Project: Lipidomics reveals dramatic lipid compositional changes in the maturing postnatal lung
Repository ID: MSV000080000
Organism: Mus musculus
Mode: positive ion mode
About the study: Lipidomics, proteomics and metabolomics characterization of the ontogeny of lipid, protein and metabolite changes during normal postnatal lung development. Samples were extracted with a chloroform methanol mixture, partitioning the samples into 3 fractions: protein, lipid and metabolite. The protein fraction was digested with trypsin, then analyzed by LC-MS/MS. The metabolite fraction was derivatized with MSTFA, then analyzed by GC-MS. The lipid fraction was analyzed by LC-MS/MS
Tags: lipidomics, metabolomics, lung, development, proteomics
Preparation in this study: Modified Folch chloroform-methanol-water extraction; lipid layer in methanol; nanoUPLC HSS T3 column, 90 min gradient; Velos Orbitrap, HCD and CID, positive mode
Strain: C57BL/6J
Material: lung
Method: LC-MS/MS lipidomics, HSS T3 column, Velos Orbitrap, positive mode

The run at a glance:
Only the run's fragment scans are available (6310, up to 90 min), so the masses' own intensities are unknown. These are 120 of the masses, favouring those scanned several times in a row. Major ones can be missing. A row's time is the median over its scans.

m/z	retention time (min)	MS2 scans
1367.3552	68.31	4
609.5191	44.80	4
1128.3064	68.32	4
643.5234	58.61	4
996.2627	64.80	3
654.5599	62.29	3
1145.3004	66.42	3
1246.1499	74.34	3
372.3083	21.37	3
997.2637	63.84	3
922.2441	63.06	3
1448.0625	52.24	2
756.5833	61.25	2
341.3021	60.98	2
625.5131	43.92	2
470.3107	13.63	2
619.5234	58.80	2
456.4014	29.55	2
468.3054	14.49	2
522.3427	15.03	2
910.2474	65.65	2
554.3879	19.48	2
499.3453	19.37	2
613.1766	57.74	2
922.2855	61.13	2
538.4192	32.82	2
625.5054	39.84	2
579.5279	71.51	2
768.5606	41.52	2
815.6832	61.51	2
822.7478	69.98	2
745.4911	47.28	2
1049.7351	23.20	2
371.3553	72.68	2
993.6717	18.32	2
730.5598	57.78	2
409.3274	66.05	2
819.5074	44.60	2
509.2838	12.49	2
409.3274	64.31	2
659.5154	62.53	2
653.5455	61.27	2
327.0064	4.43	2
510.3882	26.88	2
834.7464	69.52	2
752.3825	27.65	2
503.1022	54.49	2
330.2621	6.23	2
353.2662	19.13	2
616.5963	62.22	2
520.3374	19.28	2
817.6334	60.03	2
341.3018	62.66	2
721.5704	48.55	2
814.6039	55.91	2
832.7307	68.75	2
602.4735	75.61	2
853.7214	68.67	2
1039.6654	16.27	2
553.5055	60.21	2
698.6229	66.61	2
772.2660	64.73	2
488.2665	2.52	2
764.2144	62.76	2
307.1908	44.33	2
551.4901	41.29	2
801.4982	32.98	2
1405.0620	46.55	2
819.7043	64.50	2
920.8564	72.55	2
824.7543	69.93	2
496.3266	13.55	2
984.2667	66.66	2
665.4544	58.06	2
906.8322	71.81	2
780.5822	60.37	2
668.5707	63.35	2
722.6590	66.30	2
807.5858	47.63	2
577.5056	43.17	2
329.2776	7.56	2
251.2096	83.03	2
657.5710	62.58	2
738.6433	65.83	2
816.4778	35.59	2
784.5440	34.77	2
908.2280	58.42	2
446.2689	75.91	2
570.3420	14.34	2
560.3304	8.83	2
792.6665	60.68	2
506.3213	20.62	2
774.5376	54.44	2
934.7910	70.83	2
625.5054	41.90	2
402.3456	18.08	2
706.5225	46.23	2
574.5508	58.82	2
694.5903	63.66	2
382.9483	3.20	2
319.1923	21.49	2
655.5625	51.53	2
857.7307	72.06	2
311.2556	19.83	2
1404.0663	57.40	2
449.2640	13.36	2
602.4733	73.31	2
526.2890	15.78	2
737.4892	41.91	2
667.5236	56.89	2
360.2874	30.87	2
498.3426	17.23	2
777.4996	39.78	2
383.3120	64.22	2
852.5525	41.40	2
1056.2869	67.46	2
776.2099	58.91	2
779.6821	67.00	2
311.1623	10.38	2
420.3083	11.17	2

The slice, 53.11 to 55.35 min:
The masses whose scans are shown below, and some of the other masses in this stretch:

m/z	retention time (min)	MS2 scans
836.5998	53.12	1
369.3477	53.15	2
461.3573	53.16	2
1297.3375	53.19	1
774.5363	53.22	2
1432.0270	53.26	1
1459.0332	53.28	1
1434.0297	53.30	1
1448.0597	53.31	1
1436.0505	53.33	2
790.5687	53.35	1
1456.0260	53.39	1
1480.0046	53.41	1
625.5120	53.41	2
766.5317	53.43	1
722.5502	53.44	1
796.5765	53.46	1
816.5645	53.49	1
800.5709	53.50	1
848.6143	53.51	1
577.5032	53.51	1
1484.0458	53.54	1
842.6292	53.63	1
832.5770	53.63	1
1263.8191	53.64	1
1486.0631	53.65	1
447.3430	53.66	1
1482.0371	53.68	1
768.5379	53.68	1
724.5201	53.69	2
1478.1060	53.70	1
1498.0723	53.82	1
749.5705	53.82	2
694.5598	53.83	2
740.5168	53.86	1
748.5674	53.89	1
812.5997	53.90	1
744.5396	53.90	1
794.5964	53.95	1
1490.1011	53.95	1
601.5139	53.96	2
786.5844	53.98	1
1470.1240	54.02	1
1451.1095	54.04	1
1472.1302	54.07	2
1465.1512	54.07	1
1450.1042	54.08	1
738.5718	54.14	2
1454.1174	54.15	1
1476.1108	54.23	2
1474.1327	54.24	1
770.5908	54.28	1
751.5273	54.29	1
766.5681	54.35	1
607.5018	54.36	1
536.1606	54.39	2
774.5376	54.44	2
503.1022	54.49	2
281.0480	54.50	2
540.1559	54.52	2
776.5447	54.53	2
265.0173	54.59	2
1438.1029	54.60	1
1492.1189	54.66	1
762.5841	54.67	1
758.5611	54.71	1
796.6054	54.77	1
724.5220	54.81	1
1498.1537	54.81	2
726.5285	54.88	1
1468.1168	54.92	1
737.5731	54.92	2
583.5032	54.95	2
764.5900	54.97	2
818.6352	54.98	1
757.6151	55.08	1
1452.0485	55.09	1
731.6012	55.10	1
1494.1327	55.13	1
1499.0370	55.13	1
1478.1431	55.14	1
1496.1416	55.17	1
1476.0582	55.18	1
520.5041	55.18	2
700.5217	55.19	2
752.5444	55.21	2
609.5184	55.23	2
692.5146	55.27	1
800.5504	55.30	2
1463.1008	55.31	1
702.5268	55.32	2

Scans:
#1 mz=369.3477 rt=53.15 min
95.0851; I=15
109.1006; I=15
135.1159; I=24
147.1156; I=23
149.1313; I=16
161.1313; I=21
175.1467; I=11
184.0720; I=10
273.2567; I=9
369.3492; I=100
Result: Candidate ion formulas, none certain: C27H45+ 0.58. Assuming C27H45+: peaks explained: 273.2567 C20H33+, 175.1467 C13H19+, 161.1313 C12H17+, 149.1313 C11H17+, 147.1156 C11H15+, 135.1159 C10H15+, 109.1006 C8H13+, 95.0851 C7H11+.

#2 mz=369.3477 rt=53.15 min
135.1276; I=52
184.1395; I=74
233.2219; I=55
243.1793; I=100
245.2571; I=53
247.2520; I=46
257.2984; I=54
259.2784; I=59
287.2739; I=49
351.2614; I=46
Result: Composition C27H45+; not identified further. This scan alone may not settle the call. Much of the strong signal is not assigned to this ion.

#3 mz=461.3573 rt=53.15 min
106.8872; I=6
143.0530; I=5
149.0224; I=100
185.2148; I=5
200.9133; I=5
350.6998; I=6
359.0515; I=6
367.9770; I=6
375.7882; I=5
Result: Candidate ion formulas, none certain: C29H49O4+ 0.08.

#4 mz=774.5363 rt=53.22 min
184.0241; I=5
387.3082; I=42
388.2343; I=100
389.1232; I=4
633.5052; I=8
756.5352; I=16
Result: Composition C45H77NO7P+; not identified further. Class: Glycerophospholipids. This scan alone may not settle the call.

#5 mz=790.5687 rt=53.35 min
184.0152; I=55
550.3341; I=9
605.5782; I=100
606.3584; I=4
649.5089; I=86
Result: Best ion formula, uncertain: C46H81NO7P+.
Annotated peaks: 184.0152 = C7H7NO3P+

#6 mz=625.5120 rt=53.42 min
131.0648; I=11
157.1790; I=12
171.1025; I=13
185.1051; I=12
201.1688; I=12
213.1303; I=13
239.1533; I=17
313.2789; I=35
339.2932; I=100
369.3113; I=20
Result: Composition C41H69O4+; not identified further. This scan alone may not settle the call. Much of the strong signal is not assigned to this ion.

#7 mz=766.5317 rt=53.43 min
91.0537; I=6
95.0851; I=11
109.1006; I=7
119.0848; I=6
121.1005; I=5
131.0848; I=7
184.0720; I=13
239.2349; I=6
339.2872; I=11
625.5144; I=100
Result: Composition C43H77NO8P+; not identified further.

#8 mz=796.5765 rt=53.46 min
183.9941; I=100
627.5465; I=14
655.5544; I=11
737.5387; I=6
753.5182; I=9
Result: Tentatively the lipid PE 40:4 (C45H82NO8P, [M+H]+). This scan alone may not settle the call.

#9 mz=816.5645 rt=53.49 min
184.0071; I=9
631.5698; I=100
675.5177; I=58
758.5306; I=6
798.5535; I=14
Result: Likely formula C44H82NO10P ([M+H]+, ion C44H83NO10P+). Class: Glycerophospholipids.
Annotated peaks: 675.5177 = C41H71O7+ | 758.5306 = C41H77NO9P+ loss of C3H6O

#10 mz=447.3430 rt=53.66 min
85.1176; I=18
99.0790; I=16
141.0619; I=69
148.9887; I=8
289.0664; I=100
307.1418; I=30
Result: Best ion formula, uncertain: C28H47O4+. Much of the strong signal is not assigned to this ion.

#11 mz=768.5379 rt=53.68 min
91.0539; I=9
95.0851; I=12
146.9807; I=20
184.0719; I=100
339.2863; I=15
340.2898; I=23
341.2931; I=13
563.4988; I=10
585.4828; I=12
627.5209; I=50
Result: Losses from the precursor: C2H8NO4P to 627.5209. By mass alone: 95.0851 C7H11+, 91.0539 C7H7+.

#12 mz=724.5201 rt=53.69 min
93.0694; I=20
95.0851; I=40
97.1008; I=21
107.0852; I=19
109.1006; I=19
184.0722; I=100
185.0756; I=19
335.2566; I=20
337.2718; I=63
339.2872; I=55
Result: Best ion formula, uncertain: C41H75NO7P+. Class: Glycerophospholipids. This scan alone may not settle the call.
Annotated peaks: 93.0694 = C7H9+ | 95.0851 = C7H11+ | 97.1008 = C7H13+ | 107.0852 = C8H11+ | 109.1006 = C8H13+ | 184.0722 = C5H15NO4P+ | 335.2566 = C21H35O3+ | 337.2718 = C21H37O3+ | 339.2872 = C21H39O3+

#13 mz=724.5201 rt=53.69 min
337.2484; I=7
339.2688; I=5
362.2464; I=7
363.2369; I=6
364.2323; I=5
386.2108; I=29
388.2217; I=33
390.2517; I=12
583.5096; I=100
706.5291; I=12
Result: Best ion formula, uncertain: C41H75NO7P+.

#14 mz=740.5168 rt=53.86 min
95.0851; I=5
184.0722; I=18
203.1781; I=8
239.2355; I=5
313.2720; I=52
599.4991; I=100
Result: Composition C41H75NO8P+; not identified further. Class: Glycerophospholipids.
Annotated peaks: 95.0851 = C7H11+ | 184.0722 = C5H15NO4P+ | 203.1781 = C15H23+ | 239.2355 = C16H31O+ | 313.2720 = C19H37O3+ | 599.4991 = C39H67O4+

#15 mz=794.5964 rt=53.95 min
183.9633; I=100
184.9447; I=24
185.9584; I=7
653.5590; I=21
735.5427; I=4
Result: Tentatively the lipid PC O-38:5 (C46H84NO7P, [M+H]+). This scan alone may not settle the call.
Annotated peaks: 183.9633 = C2H3NO7P+ | 653.5590 = C40H78O4P+

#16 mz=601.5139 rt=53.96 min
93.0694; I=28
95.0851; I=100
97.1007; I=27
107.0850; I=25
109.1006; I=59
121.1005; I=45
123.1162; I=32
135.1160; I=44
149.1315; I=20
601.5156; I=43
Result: Likely formula C39H70O5 ([M+H-H2O]+, ion C39H69O4+).
Annotated peaks: 93.0694 = C7H9+ | 95.0851 = C7H11+ | 97.1007 = C7H13+ | 107.0850 = C8H11+ | 109.1006 = C8H13+ | 121.1005 = C9H13+ | 123.1162 = C9H15+ | 135.1160 = C10H15+ | 149.1315 = C11H17+ | 601.5156 = precursor

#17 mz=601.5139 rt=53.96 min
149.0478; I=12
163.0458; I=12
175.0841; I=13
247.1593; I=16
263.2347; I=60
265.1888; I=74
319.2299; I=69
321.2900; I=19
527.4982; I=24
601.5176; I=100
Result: Best ion formula, uncertain: C39H69O4+.

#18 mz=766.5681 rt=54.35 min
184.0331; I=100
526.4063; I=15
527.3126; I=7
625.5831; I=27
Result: Best ion formula, uncertain: C44H81NO7P+. This scan alone may not settle the call. Much of the strong signal is not assigned to this ion.

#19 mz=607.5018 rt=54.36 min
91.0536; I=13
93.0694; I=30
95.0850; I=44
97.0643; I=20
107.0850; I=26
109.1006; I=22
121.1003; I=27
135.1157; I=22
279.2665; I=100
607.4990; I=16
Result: Best ion formula, uncertain: C41H67O3+.
Annotated peaks: 91.0536 = C7H7+ | 93.0694 = C7H9+ | 95.0850 = C7H11+ | 97.0643 = C6H9O+ | 107.0850 = C8H11+ | 109.1006 = C8H13+ | 121.1003 = C9H13+ | 135.1157 = C10H15+ | 279.2665 = C19H35O+ | 607.4990 = precursor

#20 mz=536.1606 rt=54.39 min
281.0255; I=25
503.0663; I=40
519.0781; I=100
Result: Likely siloxane background ion. This scan alone may not settle the call.

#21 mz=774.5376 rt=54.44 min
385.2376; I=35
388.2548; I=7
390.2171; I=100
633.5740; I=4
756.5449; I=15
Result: Composition C45H77NO7P+; not identified further. Class: Glycerophospholipids. This scan alone may not settle the call.
Annotated peaks: 385.2376 = C27H31NO+• | 390.2171 = C22H33NO3P+

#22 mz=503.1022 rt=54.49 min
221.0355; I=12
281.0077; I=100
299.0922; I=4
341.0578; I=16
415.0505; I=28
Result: Likely siloxane background ion. This scan alone may not settle the call.

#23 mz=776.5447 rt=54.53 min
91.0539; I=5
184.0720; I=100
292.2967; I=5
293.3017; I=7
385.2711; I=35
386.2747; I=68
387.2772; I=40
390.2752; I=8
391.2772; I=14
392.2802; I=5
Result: Best ion formula, uncertain: C45H77NO7P+. What was isolated is the M+2 isotope of that ion.

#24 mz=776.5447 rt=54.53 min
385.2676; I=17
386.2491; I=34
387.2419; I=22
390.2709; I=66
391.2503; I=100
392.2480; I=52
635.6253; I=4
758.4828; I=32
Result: Best ion formula, uncertain: C45H77NO7P+. Class: Glycerophospholipids. What was isolated is the M+2 isotope of that ion.

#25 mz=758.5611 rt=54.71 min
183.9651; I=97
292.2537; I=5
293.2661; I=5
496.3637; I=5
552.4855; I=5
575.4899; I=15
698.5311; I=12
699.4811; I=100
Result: Best ion formula, uncertain: C42H81NO8P+. This scan alone may not settle the call.

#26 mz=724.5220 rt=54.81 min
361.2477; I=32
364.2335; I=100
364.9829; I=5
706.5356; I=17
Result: Best ion formula, uncertain: C41H75NO7P+. This scan alone may not settle the call.

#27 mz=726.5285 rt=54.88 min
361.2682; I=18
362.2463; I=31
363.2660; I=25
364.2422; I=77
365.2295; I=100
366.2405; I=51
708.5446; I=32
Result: Best ion formula, uncertain: C41H75NO7P+. What was isolated is the M+2 isotope of that ion.

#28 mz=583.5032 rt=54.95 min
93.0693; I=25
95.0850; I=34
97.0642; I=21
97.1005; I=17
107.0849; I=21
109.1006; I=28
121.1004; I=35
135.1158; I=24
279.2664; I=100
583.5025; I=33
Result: Best ion formula, uncertain: C39H67O3+.
Annotated peaks: 93.0693 = C7H9+ | 95.0850 = C7H11+ | 97.0642 = C6H9O+ | 97.1005 = C7H13+ | 107.0849 = C8H11+ | 109.1006 = C8H13+ | 121.1004 = C9H13+ | 135.1158 = C10H15+ | 279.2664 = C19H35O+ | 583.5025 = precursor

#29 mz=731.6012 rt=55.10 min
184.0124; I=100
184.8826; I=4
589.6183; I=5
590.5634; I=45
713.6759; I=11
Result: Candidate ion formulas, none certain: C41H84N2O6P+ 0.09.

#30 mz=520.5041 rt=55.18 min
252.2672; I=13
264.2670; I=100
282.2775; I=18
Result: Fragments are those of a ceramide. Mass fits Cer 18:1;O2/16:0, C34H67NO3, as [M+H-H2O]+.
Annotated peaks: 252.2672 = C17H34N+ | 264.2670 = C18H34N+ | 282.2775 = C18H36NO+

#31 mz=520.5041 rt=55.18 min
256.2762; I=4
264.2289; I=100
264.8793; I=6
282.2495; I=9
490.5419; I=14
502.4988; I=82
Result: Composition C34H66NO2+; not identified further. This scan alone may not settle the call. Much of the strong signal is not assigned to this ion.

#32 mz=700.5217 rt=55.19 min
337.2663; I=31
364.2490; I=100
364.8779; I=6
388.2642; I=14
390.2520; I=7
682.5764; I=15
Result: Composition C39H75NO7P+; not identified further. This scan alone may not settle the call.

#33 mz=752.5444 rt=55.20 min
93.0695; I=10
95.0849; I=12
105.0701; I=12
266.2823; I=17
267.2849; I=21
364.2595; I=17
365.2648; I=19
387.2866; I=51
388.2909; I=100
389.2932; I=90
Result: Best ion formula, uncertain: C43H77NO7P+. What was isolated is the M+2 isotope of that ion.

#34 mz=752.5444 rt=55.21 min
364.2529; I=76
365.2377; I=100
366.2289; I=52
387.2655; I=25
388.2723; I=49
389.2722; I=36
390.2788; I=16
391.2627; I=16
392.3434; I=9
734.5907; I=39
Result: Best ion formula, uncertain: C43H77NO7P+. What was isolated is the M+2 isotope of that ion.

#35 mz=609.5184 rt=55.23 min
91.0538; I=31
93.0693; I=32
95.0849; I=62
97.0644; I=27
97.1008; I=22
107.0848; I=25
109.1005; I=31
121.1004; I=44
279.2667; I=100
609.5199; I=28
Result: Candidate ion formulas, none certain: C41H69O3+ 0.72. Top candidate: [M+H]+ of C41H68O3. Assuming C41H69O3+: peaks explained: 279.2667 C19H35O+, 121.1004 C9H13+, 109.1005 C8H13+, 107.0848 C8H11+, 97.1008 C7H13+, 97.0644 C6H9O+, 95.0849 C7H11+, 93.0693 C7H9+, 91.0538 C7H7+.

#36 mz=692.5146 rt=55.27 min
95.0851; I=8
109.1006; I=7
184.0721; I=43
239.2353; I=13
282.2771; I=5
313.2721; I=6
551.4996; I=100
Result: Composition C37H75NO8P+; not identified further. Class: Glycerophospholipids.
Annotated peaks: 95.0851 = C7H11+ | 109.1006 = C8H13+ | 184.0721 = C5H15NO4P+ | 239.2353 = C16H31O+ | 282.2771 = C18H36NO+ | 313.2721 = C19H37O3+ | 551.4996 = C35H67O4+

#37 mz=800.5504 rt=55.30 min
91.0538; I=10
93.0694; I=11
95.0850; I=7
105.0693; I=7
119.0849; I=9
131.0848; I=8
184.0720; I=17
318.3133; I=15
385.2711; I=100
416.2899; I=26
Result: Best ion formula, uncertain: C47H79NO7P+.
Annotated peaks: 91.0538 = C7H7+ | 93.0694 = C7H9+ | 95.0850 = C7H11+ | 105.0693 = C8H9+ | 119.0849 = C9H11+ | 131.0848 = C10H11+ | 184.0720 = C5H15NO4P+ | 318.3133 = C22H40N+ | 416.2899 = C22H43NO4P+

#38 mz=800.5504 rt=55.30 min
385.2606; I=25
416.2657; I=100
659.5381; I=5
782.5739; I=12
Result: Tentatively the lipid PE O-42:9 (C47H78NO7P, [M+H]+). This scan alone may not settle the call.
Annotated peaks: 385.2606 = C24H35NO3+• | 659.5381 = C45H71O3+

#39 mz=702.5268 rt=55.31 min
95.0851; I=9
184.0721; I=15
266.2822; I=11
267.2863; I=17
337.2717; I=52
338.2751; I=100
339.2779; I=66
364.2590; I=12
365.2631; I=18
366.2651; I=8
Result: Best ion formula, uncertain: C39H75NO7P+. What was isolated is the M+2 isotope of that ion.

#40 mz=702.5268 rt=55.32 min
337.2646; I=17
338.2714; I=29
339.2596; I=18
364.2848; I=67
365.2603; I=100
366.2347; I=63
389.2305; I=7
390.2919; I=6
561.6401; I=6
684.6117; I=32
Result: Best ion formula, uncertain: C39H75NO7P+. What was isolated is the M+2 isotope of that ion.

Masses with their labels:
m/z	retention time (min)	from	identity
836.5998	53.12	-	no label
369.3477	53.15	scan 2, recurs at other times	probably C27H45+ (the spectrum may be mixed) (perhaps background, or a peak's tail)
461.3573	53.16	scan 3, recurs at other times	no label (perhaps background, or a peak's tail)
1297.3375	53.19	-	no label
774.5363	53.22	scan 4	probably C45H77NO7P+
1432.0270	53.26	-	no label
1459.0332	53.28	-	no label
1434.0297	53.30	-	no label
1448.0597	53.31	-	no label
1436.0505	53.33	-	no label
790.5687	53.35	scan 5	tentatively C46H81NO7P+
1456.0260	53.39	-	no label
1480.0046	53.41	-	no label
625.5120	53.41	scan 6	probably C41H69O4+ (the spectrum may be mixed)
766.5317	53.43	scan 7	probably C43H77NO8P+
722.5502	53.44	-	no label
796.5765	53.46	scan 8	tentatively PE 40:4, C45H82NO8P [M+H]+
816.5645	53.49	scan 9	probably C44H82NO10P [M+H]+
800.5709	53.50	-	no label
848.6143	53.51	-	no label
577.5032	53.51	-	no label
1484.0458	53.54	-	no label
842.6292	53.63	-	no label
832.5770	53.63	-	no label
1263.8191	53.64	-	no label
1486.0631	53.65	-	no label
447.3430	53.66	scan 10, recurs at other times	tentatively C28H47O4+ (the spectrum may be mixed) (perhaps background, or a peak's tail)
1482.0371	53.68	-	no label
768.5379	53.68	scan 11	no label
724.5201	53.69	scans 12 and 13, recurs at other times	tentatively C41H75NO7P+ (perhaps background, or a peak's tail)
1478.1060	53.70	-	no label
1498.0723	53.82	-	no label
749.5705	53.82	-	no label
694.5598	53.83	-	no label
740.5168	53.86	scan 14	C41H75NO8P+
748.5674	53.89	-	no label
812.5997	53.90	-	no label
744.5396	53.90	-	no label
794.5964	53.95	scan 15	tentatively PC O-38:5, C46H84NO7P [M+H]+
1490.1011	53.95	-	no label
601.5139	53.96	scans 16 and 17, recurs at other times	probably C39H70O5 [M+H-H2O]+ (perhaps background, or a peak's tail)
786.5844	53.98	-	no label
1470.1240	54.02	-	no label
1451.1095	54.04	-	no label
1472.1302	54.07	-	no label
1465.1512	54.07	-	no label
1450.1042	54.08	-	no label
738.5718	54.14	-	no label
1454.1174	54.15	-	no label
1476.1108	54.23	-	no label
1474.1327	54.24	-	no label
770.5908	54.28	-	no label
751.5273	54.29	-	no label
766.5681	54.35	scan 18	tentatively C44H81NO7P+ (the spectrum may be mixed)
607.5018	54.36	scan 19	tentatively C41H67O3+
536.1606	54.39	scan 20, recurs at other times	probably a siloxane background ion (perhaps background, or a peak's tail)
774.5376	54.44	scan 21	probably C45H77NO7P+
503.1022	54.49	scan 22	probably a siloxane background ion
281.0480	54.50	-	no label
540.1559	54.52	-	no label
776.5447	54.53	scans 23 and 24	perhaps an isotope peak of C45H77NO7P+
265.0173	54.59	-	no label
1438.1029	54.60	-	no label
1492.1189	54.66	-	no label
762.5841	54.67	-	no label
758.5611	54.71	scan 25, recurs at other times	tentatively C42H81NO8P+ (perhaps background, or a peak's tail)
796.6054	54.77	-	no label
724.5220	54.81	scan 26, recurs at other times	tentatively C41H75NO7P+ (perhaps background, or a peak's tail)
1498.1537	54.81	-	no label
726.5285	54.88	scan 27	perhaps an isotope peak of C41H75NO7P+
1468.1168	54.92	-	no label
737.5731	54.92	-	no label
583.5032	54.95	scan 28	tentatively C39H67O3+
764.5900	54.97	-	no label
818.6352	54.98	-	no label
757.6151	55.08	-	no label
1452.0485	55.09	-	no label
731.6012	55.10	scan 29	no label
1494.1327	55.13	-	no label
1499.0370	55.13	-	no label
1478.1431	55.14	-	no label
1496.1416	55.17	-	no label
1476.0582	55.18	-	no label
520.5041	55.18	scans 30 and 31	Cer 18:1;O2/16:0, C34H67NO3 [M+H-H2O]+
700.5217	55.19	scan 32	probably C39H75NO7P+
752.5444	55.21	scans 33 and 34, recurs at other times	perhaps an isotope peak of C43H77NO7P+ (perhaps background, or a peak's tail)
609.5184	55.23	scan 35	no label
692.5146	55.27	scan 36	C37H75NO8P+
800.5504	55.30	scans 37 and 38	tentatively PE O-42:9, C47H78NO7P [M+H]+
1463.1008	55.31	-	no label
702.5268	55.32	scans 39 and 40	perhaps an isotope peak of C39H75NO7P+